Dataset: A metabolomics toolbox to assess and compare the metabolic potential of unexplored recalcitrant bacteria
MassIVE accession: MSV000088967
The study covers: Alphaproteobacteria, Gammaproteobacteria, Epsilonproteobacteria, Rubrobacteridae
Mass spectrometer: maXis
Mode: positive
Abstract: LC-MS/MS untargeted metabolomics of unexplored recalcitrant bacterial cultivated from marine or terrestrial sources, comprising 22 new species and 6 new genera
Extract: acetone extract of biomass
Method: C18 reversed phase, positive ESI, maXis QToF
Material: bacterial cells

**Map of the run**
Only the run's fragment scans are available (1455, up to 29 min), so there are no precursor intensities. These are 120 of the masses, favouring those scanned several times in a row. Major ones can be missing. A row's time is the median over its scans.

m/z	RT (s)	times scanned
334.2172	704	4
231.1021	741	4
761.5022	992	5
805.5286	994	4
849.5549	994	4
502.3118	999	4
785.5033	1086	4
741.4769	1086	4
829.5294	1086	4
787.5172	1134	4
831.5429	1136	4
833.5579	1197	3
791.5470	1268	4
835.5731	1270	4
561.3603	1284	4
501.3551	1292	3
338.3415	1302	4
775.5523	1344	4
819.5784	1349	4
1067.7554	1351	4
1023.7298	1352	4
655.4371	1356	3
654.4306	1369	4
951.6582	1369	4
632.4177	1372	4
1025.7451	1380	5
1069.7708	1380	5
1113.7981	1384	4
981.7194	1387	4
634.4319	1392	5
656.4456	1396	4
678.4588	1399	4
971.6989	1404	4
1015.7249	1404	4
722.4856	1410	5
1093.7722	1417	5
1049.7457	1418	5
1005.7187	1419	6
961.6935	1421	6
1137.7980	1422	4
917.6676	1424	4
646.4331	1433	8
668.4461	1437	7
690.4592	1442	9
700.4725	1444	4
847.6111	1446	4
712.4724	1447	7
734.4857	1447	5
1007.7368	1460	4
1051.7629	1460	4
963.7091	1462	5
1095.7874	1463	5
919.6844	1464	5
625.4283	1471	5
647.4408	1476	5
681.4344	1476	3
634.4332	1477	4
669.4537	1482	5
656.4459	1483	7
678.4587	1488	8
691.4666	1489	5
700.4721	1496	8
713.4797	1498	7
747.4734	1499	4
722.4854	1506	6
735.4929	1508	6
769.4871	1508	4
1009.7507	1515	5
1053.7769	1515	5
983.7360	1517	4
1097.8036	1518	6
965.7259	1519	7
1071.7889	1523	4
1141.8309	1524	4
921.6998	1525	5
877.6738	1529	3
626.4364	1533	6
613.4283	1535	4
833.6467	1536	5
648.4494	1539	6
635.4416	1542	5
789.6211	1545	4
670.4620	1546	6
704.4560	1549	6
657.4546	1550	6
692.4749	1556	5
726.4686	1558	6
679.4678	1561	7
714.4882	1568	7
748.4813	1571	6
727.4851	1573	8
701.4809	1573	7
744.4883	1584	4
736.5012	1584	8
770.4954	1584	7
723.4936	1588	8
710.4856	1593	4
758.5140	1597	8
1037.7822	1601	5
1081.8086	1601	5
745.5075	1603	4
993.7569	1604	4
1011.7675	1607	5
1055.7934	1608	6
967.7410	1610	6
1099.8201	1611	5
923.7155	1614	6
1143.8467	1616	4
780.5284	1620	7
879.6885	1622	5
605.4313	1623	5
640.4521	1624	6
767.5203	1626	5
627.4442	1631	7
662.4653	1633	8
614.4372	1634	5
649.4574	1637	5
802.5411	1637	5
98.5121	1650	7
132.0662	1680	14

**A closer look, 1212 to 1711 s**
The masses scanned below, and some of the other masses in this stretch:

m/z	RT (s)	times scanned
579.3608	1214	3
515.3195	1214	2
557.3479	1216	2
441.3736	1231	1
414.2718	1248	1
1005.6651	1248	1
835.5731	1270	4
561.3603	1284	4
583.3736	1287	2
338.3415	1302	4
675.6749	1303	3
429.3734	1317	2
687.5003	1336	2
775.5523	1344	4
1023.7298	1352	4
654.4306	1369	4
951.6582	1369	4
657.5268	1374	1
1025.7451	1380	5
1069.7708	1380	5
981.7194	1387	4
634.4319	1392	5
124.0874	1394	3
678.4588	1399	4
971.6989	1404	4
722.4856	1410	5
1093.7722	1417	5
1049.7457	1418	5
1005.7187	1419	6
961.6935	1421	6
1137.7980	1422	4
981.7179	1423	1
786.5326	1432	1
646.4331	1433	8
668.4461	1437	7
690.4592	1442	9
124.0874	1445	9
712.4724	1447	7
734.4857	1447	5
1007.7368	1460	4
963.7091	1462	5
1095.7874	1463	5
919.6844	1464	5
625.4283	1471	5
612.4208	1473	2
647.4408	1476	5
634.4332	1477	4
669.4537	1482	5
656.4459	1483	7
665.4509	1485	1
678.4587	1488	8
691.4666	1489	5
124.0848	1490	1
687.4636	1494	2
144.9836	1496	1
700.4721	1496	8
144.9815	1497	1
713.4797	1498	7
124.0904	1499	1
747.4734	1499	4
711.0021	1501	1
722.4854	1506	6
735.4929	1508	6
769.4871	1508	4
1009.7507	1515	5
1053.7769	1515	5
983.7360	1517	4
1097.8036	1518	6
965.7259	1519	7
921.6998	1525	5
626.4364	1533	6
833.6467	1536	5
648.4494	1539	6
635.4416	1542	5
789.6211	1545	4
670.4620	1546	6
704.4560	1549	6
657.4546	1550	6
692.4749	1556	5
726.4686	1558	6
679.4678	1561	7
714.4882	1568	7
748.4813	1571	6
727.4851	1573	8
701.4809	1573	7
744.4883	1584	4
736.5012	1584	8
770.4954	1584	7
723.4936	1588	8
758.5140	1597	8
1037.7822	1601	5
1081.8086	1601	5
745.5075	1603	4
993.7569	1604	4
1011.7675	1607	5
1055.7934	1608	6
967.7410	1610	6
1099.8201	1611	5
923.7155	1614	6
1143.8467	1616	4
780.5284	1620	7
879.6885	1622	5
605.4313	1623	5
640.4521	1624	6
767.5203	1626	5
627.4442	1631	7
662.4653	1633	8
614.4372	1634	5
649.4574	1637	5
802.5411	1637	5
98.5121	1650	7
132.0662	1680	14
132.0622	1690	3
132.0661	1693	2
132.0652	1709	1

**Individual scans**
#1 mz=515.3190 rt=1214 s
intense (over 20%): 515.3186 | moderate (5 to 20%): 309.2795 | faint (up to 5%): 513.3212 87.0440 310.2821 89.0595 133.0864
By mass alone: 133.0864 C6H13O3+, 89.0595 C4H9O2+, 87.0440 C4H7O2+. Often a marker: 133.0864 (polyethylene glycol unit), 89.0595 (polyethylene glycol unit); isomers are possible. No confident formula. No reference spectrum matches.

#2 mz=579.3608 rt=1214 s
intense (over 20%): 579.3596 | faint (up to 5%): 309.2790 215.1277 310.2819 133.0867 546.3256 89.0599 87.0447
By mass alone: 133.0867 C6H13O3+, 89.0599 C4H9O2+, 87.0447 C4H7O2+. No confident formula. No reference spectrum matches.

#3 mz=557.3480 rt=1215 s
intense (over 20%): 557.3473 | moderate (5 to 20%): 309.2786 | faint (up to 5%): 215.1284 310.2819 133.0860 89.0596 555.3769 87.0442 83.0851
Ranked ion formulas (unconfirmed): C33H49O7+ 0.59. If right, neutral C33H48O7, [M+H]+. If C33H49O7+: fragment formulas: 309.2786 C20H37O2+, 215.1284 C11H19O4+, 87.0442 C4H7O2+, 83.0851 C6H11+. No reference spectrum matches.

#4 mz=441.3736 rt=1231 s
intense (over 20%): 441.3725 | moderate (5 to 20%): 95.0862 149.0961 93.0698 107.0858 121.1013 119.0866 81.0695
The ion is C30H49O2+. Likely class: Prenol lipids.
Peaks:
  81.0695 = C6H9+
  93.0698 = C7H9+
  95.0862 = C7H11+
  107.0858 = C8H11+
  119.0866 = C9H11+
  121.1013 = C9H13+
  149.0961 = C10H13O+
  441.3725 = C30H49O2+ precursor

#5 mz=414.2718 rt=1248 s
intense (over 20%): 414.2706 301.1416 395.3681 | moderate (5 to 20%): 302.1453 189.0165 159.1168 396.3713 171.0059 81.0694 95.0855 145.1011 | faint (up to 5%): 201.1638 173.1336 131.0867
Ion formula probably C24H38NaO4+. The selected precursor is its M+1 isotope peak.

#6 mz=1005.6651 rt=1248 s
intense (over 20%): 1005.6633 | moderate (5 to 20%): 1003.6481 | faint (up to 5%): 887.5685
Ion formula probably C60H93O12+. A better scan would help confirm this.

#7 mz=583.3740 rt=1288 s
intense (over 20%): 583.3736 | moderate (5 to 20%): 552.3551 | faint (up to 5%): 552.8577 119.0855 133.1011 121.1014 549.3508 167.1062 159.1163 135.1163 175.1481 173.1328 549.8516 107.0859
By mass alone: 173.1328 C13H17+, 159.1163 C12H15+, 135.1163 C10H15+, 133.1011 C10H13+, 121.1014 C9H13+, 119.0855 C9H11+, 107.0859 C8H11+. No confident formula. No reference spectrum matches.

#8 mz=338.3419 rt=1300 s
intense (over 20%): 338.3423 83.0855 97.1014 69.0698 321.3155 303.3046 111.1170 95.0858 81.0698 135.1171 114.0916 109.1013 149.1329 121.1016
The ion is C22H44NO+. Likely class: Fatty Acyls.
Peaks:
  69.0698 = C5H9+
  81.0698 = C6H9+
  83.0855 = C6H11+
  95.0858 = C7H11+
  97.1014 = C7H13+
  109.1013 = C8H13+
  111.1170 = C8H15+
  114.0916 = C6H12NO+
  121.1016 = C9H13+
  135.1171 = C10H15+
  149.1329 = C11H17+
  303.3046 = C22H39+ loss of H2O + NH3
  321.3155 = C22H41O+ loss of NH3
  338.3423 = C22H44NO+ precursor

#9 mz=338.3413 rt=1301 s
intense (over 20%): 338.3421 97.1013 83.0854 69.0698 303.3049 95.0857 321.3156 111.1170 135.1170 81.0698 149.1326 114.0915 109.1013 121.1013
Lipid FA 22:1 amide (C22H43NO, [M+H]+), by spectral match. The chain is known only by its carbons and double bonds. (fatty acid amide).
Peaks:
  69.0698 = C5H9+
  81.0698 = C6H9+
  83.0854 = C6H11+
  95.0857 = C7H11+
  97.1013 = C7H13+
  109.1013 = C8H13+
  111.1170 = C8H15+
  114.0915 = C6H12NO+
  121.1013 = C9H13+
  135.1170 = C10H15+
  149.1326 = C11H17+
  303.3049 = C22H39+ loss of H2O + NH3
  321.3156 = C22H41O+ loss of NH3
  338.3421 = C22H44NO+ precursor

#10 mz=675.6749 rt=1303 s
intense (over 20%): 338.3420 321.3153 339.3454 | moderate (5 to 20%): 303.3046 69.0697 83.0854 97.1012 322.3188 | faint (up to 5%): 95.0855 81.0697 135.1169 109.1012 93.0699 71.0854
Appears at about the same time as scan 9, and the two masses fit one molecule, C22H43NO, as [M+H]+ there and [2M+H]+ here. So this ion is probably C44H87N2O2+.
Peaks:
  69.0697 = C5H9+
  81.0697 = C6H9+
  83.0854 = C6H11+
  95.0855 = C7H11+
  97.1012 = C7H13+
  303.3046 = C22H39+
  321.3153 = C22H41O+
  338.3420 = C22H44NO+

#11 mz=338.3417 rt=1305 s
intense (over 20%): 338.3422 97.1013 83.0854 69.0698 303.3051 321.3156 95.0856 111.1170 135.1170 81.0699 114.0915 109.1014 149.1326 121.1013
C22H43NO, seen as [M+H]+: FA 22:1 amide. The chain is known only by its carbons and double bonds. (fatty acid amide).
Peaks:
  69.0698 = C5H9+
  81.0699 = C6H9+
  83.0854 = C6H11+
  95.0856 = C7H11+
  97.1013 = C7H13+
  109.1014 = C8H13+
  111.1170 = C8H15+
  114.0915 = C6H12NO+
  121.1013 = C9H13+
  135.1170 = C10H15+
  149.1326 = C11H17+
  303.3051 = C22H39+ loss of H2O + NH3
  321.3156 = C22H41O+ loss of NH3
  338.3422 = C22H44NO+ precursor

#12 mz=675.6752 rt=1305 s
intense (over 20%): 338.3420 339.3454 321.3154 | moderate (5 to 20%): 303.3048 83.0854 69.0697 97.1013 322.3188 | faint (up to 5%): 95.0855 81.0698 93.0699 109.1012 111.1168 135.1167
Elutes with scan 9, and together they fit one molecule, C22H43NO, as [M+H]+ there and [2M+H]+ here. That would make the ion C44H87N2O2+.
Peaks:
  69.0697 = C5H9+
  81.0698 = C6H9+
  83.0854 = C6H11+
  95.0855 = C7H11+
  97.1013 = C7H13+
  303.3048 = C22H39+
  321.3154 = C22H41O+
  338.3420 = C22H44NO+

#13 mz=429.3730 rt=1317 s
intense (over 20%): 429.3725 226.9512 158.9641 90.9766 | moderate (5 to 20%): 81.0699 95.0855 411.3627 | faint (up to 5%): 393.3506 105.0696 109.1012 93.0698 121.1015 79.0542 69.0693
Ion formula probably C29H49O2+.

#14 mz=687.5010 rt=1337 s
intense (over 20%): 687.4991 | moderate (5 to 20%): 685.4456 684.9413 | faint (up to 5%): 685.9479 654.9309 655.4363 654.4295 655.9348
Reads as inorganic or metal-containing ion.

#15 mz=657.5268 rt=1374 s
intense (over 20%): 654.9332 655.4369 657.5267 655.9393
Reads as inorganic or metal-containing ion.

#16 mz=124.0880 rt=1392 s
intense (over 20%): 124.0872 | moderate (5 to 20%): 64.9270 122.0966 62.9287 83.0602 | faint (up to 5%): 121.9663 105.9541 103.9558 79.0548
Ion formula probably C6H10N3+.

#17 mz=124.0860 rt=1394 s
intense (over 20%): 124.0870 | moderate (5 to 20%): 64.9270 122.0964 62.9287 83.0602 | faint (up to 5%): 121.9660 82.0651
By mass alone: 83.0602 C4H7N2+, 82.0651 C5H8N+. No confident formula. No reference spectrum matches.

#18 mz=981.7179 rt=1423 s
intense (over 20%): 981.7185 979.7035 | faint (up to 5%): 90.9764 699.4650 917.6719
Reads as siloxane background ion. A better scan would help confirm this.

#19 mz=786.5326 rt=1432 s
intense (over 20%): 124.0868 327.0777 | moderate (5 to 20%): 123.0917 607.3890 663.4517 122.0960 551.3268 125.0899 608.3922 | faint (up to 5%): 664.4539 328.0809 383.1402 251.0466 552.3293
By mass alone: 123.0917 C7H11N2+, 122.0960 C8H12N+. No confident formula. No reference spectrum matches.

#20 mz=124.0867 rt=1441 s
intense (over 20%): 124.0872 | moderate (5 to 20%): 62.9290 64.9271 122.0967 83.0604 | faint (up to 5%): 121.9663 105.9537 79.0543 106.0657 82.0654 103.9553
Ion formula probably C6H10N3+. This spectrum alone may not be enough to confirm it.

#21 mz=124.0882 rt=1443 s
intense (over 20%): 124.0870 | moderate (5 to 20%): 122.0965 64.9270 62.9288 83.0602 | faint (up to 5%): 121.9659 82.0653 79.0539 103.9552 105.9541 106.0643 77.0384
By mass alone: 83.0602 C4H7N2+, 82.0653 C5H8N+, 79.0539 C6H7+, 77.0384 C6H5+. No confident formula. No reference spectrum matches.

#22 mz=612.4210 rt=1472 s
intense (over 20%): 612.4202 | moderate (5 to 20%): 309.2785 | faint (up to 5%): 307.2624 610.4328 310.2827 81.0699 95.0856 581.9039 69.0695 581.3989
By mass alone: 95.0856 C7H11+, 81.0699 C6H9+, 69.0695 C5H9+. No confident formula. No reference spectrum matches.

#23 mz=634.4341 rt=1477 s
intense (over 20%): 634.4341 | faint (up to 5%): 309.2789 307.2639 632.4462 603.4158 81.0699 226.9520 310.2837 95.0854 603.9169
By mass alone: 95.0854 C7H11+, 81.0699 C6H9+. No confident formula. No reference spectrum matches.

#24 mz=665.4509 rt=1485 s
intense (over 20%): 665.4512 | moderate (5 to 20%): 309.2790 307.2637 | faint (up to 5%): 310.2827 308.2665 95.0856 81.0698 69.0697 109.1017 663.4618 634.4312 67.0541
By mass alone: 109.1017 C8H13+, 95.0856 C7H11+, 81.0698 C6H9+, 69.0697 C5H9+, 67.0541 C5H7+. No confident formula. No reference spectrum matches.

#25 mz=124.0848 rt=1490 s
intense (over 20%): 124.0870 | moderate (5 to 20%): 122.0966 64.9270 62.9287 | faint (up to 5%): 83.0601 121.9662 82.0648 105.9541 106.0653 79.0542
By mass alone: 83.0601 C4H7N2+, 82.0648 C5H8N+. No confident formula. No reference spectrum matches.

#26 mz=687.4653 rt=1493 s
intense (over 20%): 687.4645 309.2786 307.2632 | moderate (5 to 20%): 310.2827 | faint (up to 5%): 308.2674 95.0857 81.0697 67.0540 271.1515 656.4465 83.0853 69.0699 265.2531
By mass alone: 95.0857 C7H11+, 83.0853 C6H11+, 81.0697 C6H9+, 69.0699 C5H9+, 67.0540 C5H7+. No confident formula. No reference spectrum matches.

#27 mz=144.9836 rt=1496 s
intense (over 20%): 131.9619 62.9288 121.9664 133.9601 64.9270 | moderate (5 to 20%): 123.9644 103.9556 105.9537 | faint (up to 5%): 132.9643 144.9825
Reads as inorganic or metal-containing ion.

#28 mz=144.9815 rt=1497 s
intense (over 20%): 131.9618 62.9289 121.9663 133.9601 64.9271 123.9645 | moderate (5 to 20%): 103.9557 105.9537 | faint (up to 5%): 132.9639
Reads as inorganic or metal-containing ion.

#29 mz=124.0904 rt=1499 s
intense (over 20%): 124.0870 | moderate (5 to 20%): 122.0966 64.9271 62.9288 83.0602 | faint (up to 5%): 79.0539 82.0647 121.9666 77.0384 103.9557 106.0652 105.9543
No confident formula. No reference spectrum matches.

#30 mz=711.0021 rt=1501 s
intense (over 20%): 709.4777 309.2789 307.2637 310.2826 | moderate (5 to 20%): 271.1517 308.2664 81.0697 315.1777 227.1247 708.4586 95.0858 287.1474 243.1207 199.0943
By mass alone: 95.0858 C7H11+, 81.0697 C6H9+. No confident formula. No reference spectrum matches.

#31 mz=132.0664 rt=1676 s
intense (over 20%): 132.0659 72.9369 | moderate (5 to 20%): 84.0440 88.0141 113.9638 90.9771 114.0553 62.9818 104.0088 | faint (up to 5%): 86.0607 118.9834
The ion is C5H10NO3+.

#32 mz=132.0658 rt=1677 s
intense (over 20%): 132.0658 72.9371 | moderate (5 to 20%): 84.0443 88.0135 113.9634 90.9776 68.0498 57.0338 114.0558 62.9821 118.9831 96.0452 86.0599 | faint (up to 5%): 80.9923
The ion is C5H10NO3+. A better scan would help confirm this.

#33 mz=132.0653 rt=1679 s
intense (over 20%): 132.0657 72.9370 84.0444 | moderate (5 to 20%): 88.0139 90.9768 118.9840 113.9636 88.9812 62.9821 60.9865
Ion formula probably C5H10NO3+. A better scan would help confirm this.

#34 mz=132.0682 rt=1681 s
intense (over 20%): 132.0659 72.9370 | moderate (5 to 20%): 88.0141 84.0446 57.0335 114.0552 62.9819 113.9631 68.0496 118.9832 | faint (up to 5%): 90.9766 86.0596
Ion C5H10NO3+, likely [M+H]+ of C5H9NO3; structure open.

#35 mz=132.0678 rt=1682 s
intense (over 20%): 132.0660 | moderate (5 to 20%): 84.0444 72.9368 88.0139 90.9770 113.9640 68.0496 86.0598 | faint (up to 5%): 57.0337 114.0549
Ion C5H10NO3+, likely [M+H]+ of C5H9NO3; structure open.

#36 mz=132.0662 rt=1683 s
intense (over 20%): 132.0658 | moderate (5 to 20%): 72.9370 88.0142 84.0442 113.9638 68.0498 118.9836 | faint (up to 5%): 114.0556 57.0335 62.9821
The ion is C5H10NO3+.

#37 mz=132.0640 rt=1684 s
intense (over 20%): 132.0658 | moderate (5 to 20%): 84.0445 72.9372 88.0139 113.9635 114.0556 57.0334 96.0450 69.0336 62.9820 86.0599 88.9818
Ion C5H10NO3+, likely [M+H]+ of C5H9NO3; structure open.

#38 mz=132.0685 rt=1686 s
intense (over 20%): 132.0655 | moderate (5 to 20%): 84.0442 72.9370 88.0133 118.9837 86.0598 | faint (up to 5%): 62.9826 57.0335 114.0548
Ion C5H10NO3+, likely [M+H]+ of C5H9NO3; structure open.

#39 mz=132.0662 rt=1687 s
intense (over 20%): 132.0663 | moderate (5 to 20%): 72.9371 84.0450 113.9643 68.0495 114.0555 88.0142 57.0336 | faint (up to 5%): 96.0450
The ion is C5H10NO3+.
Peaks:
  57.0336 = C3H5O+ loss of C2H5NO2
  68.0495 = C4H6N+ loss of CH2O2 + H2O
  84.0450 = C4H6NO+ loss of CH4O2
  96.0450 = C5H6NO+ loss of 2 H2O
  114.0555 = C5H8NO2+ loss of H2O
  132.0663 = C5H10NO3+ precursor
Chance of each structure for C5H9NO3 [M+H]+:
  2-(hydroxymethyl)-3,4-dihydro-2H-pyrrole-3,4-diol, OCC1N=CC(O)C1O, p=0.09
  2,3,4,5-tetrahydropyridine-3,4,5-triol, OC1C=NCC(O)C1O, p=0.05
  [4-(hydroxymethyl)-5H-1,3-oxazol-4-yl]methanol, OCC1(CO)COC=N1, p=0.04
  something else, p=0.82

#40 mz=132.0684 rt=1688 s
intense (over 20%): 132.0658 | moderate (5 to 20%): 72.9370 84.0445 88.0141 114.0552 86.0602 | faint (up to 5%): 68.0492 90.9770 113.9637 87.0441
Ion C5H10NO3+, likely [M+H]+ of C5H9NO3; structure open.
Peaks:
  68.0492 = C4H6N+ loss of CH2O2 + H2O
  84.0445 = C4H6NO+ loss of CH4O2
  86.0602 = C4H8NO+ loss of CH2O2
  87.0441 = C4H7O2+ loss of CH3NO
  114.0552 = C5H8NO2+ loss of H2O
  132.0658 = C5H10NO3+ precursor

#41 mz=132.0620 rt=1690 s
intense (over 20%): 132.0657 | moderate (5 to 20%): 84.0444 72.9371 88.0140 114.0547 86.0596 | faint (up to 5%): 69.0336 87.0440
No confident formula. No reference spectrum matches.

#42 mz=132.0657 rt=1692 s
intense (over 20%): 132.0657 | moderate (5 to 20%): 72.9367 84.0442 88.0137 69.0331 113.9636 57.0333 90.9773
The ion is C5H10NO3+.

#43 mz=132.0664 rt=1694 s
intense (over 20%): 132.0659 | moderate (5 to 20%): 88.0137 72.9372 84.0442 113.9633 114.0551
The ion is C5H10NO3+. A better scan would help confirm this.

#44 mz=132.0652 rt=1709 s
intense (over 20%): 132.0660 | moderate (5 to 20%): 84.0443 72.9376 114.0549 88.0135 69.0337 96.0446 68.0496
The ion is C5H10NO3+.
Peaks:
  68.0496 = C4H6N+ loss of CH2O2 + H2O
  69.0337 = C4H5O+ loss of CH5NO2
  84.0443 = C4H6NO+ loss of CH4O2
  96.0446 = C5H6NO+ loss of 2 H2O
  114.0549 = C5H8NO2+ loss of H2O
  132.0660 = C5H10NO3+ precursor
Chance of each structure for C5H9NO3 [M+H]+:
  2-(hydroxymethyl)-3,4-dihydro-2H-pyrrole-3,4-diol, OCC1N=CC(O)C1O, p=0.09
  2,3,4,5-tetrahydropyridine-3,4,5-triol, OC1C=NCC(O)C1O, p=0.05
  [4-(hydroxymethyl)-5H-1,3-oxazol-4-yl]methanol, OCC1(CO)COC=N1, p=0.04
  something else, p=0.82

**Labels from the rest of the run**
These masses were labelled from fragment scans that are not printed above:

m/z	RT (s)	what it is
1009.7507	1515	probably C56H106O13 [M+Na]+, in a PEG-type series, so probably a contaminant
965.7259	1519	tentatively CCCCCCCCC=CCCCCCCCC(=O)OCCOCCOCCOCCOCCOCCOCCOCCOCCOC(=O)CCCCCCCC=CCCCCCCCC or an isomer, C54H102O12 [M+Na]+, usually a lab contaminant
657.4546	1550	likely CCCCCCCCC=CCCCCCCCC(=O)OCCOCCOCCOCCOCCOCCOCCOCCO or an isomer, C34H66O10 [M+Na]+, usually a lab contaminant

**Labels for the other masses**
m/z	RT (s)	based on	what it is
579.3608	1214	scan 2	unlabelled
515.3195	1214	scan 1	unlabelled
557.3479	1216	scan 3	unlabelled
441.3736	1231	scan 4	C30H49O2+
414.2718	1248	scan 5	perhaps an isotope peak of C24H38NaO4+
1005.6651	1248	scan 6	tentatively C60H93O12+
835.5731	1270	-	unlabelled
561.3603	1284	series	likely a PEG-type polymer or detergent, in a series 44.026 Da apart in neutral mass
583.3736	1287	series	likely a PEG-type polymer or detergent, in a series 44.026 Da apart in neutral mass
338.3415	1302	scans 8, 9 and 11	putatively FA 22:1 amide, C22H43NO [M+H]+, usually a lab contaminant
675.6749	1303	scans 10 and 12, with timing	probably [2M+H]+ of the molecule that gives 338.3415 (putatively FA 22:1 amide), usually a lab contaminant
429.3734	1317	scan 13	tentatively C29H49O2+
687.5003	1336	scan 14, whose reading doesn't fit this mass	likely a PEG-type polymer or detergent, in a series 44.026 Da apart in neutral mass
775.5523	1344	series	likely a PEG-type polymer or detergent, in a series 44.026 Da apart in neutral mass
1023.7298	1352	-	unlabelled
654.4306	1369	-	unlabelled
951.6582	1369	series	likely a PEG-type polymer or detergent, in a series 44.026 Da apart in neutral mass
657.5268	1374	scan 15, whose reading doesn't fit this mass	unlabelled
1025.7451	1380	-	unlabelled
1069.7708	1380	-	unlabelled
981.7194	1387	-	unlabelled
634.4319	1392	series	likely a PEG-type polymer or detergent, in a series 44.026 Da apart in neutral mass
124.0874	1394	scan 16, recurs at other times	tentatively C6H10N3+ (perhaps background, or a peak's tail)
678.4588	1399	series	likely a PEG-type polymer or detergent, in a series 44.026 Da apart in neutral mass
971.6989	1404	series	likely a PEG-type polymer or detergent, in a series 44.026 Da apart in neutral mass
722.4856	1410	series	likely a PEG-type polymer or detergent, in a series 44.026 Da apart in neutral mass
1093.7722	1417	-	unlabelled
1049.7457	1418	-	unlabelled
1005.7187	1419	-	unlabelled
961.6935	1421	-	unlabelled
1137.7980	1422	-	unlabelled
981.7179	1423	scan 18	probably a siloxane background ion
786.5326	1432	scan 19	unlabelled
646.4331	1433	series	likely a PEG-type polymer or detergent, in a series 44.026 Da apart in neutral mass
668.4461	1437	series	likely a PEG-type polymer or detergent, in a series 44.026 Da apart in neutral mass
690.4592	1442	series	likely a PEG-type polymer or detergent, in a series 44.026 Da apart in neutral mass
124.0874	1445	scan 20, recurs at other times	tentatively C6H10N3+ (perhaps background, or a peak's tail)
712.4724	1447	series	likely a PEG-type polymer or detergent, in a series 44.026 Da apart in neutral mass
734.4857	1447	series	likely a PEG-type polymer or detergent, in a series 44.026 Da apart in neutral mass
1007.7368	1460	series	likely a PEG-type polymer or detergent, in a series 44.026 Da apart in neutral mass
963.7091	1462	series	likely a PEG-type polymer or detergent, in a series 44.026 Da apart in neutral mass
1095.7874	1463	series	likely a PEG-type polymer or detergent, in a series 44.026 Da apart in neutral mass
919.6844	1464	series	likely a PEG-type polymer or detergent, in a series 44.026 Da apart in neutral mass
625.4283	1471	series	likely a PEG-type polymer or detergent, in a series 44.026 Da apart in neutral mass
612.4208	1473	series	likely a PEG-type polymer or detergent, in a series 44.026 Da apart in neutral mass
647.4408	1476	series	likely a PEG-type polymer or detergent, in a series 44.026 Da apart in neutral mass
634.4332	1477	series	likely a PEG-type polymer or detergent, in a series 44.026 Da apart in neutral mass
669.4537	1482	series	likely a PEG-type polymer or detergent, in a series 44.026 Da apart in neutral mass
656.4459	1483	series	likely a PEG-type polymer or detergent, in a series 44.026 Da apart in neutral mass
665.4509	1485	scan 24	unlabelled
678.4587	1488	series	likely a PEG-type polymer or detergent, in a series 44.026 Da apart in neutral mass
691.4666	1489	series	likely a PEG-type polymer or detergent, in a series 44.026 Da apart in neutral mass
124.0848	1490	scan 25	unlabelled
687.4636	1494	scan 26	unlabelled
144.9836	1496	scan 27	probably an inorganic or metal-containing ion
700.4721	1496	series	likely a PEG-type polymer or detergent, in a series 44.026 Da apart in neutral mass
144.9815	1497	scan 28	probably an inorganic or metal-containing ion
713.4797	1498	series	likely a PEG-type polymer or detergent, in a series 44.026 Da apart in neutral mass
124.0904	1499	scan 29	unlabelled
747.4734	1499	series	likely a PEG-type polymer or detergent, in a series 44.026 Da apart in neutral mass
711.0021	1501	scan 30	unlabelled
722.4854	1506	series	likely a PEG-type polymer or detergent, in a series 44.026 Da apart in neutral mass
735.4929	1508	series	likely a PEG-type polymer or detergent, in a series 44.026 Da apart in neutral mass
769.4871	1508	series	likely a PEG-type polymer or detergent, in a series 44.026 Da apart in neutral mass
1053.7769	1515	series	likely a PEG-type polymer or detergent, in a series 44.026 Da apart in neutral mass
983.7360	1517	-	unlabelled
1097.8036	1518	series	likely a PEG-type polymer or detergent, in a series 44.026 Da apart in neutral mass
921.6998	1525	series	likely a PEG-type polymer or detergent, in a series 44.026 Da apart in neutral mass
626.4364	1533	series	likely a PEG-type polymer or detergent, in a series 44.026 Da apart in neutral mass
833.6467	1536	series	likely a PEG-type polymer or detergent, in a series 44.026 Da apart in neutral mass
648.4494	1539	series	likely a PEG-type polymer or detergent, in a series 44.026 Da apart in neutral mass
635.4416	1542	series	likely a PEG-type polymer or detergent, in a series 44.026 Da apart in neutral mass
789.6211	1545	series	likely a PEG-type polymer or detergent, in a series 44.026 Da apart in neutral mass
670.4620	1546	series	likely a PEG-type polymer or detergent, in a series 44.026 Da apart in neutral mass
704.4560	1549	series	likely a PEG-type polymer or detergent, in a series 44.026 Da apart in neutral mass
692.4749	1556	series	likely a PEG-type polymer or detergent, in a series 44.026 Da apart in neutral mass
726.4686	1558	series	likely a PEG-type polymer or detergent, in a series 44.026 Da apart in neutral mass
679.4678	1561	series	likely a PEG-type polymer or detergent, in a series 44.026 Da apart in neutral mass
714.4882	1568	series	likely a PEG-type polymer or detergent, in a series 44.026 Da apart in neutral mass
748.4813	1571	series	likely a PEG-type polymer or detergent, in a series 44.026 Da apart in neutral mass
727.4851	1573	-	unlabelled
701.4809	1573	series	likely a PEG-type polymer or detergent, in a series 44.026 Da apart in neutral mass
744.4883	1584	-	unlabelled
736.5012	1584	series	likely a PEG-type polymer or detergent, in a series 44.026 Da apart in neutral mass
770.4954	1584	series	likely a PEG-type polymer or detergent, in a series 44.026 Da apart in neutral mass
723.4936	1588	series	likely a PEG-type polymer or detergent, in a series 44.026 Da apart in neutral mass
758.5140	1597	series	likely a PEG-type polymer or detergent, in a series 44.026 Da apart in neutral mass
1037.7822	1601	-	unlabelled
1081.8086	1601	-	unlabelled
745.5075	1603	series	likely a PEG-type polymer or detergent, in a series 44.026 Da apart in neutral mass
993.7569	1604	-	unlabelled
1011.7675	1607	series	likely a PEG-type polymer or detergent, in a series 44.026 Da apart in neutral mass
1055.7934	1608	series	likely a PEG-type polymer or detergent, in a series 44.026 Da apart in neutral mass
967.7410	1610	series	likely a PEG-type polymer or detergent, in a series 44.026 Da apart in neutral mass
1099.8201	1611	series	likely a PEG-type polymer or detergent, in a series 44.026 Da apart in neutral mass
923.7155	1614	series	likely a PEG-type polymer or detergent, in a series 44.026 Da apart in neutral mass
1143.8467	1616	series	likely a PEG-type polymer or detergent, in a series 44.026 Da apart in neutral mass
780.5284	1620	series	likely a PEG-type polymer or detergent, in a series 44.026 Da apart in neutral mass
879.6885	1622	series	likely a PEG-type polymer or detergent, in a series 44.026 Da apart in neutral mass
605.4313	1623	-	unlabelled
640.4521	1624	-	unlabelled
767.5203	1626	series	likely a PEG-type polymer or detergent, in a series 44.026 Da apart in neutral mass
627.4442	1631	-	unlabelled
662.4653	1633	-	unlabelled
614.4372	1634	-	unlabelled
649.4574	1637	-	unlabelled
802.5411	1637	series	likely a PEG-type polymer or detergent, in a series 44.026 Da apart in neutral mass
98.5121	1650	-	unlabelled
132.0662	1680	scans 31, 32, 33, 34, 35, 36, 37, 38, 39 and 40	probably C5H9NO3 [M+H]+
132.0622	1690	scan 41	unlabelled
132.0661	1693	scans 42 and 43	probably C5H10NO3+
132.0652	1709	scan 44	C5H10NO3+

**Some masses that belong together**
- At 1302 s, 2 masses probably come from one molecule, putatively FA 22:1 amide (C22H43NO), usually a lab contaminant: 338.3415 [M+H]+ and 675.6749 [2M+H]+.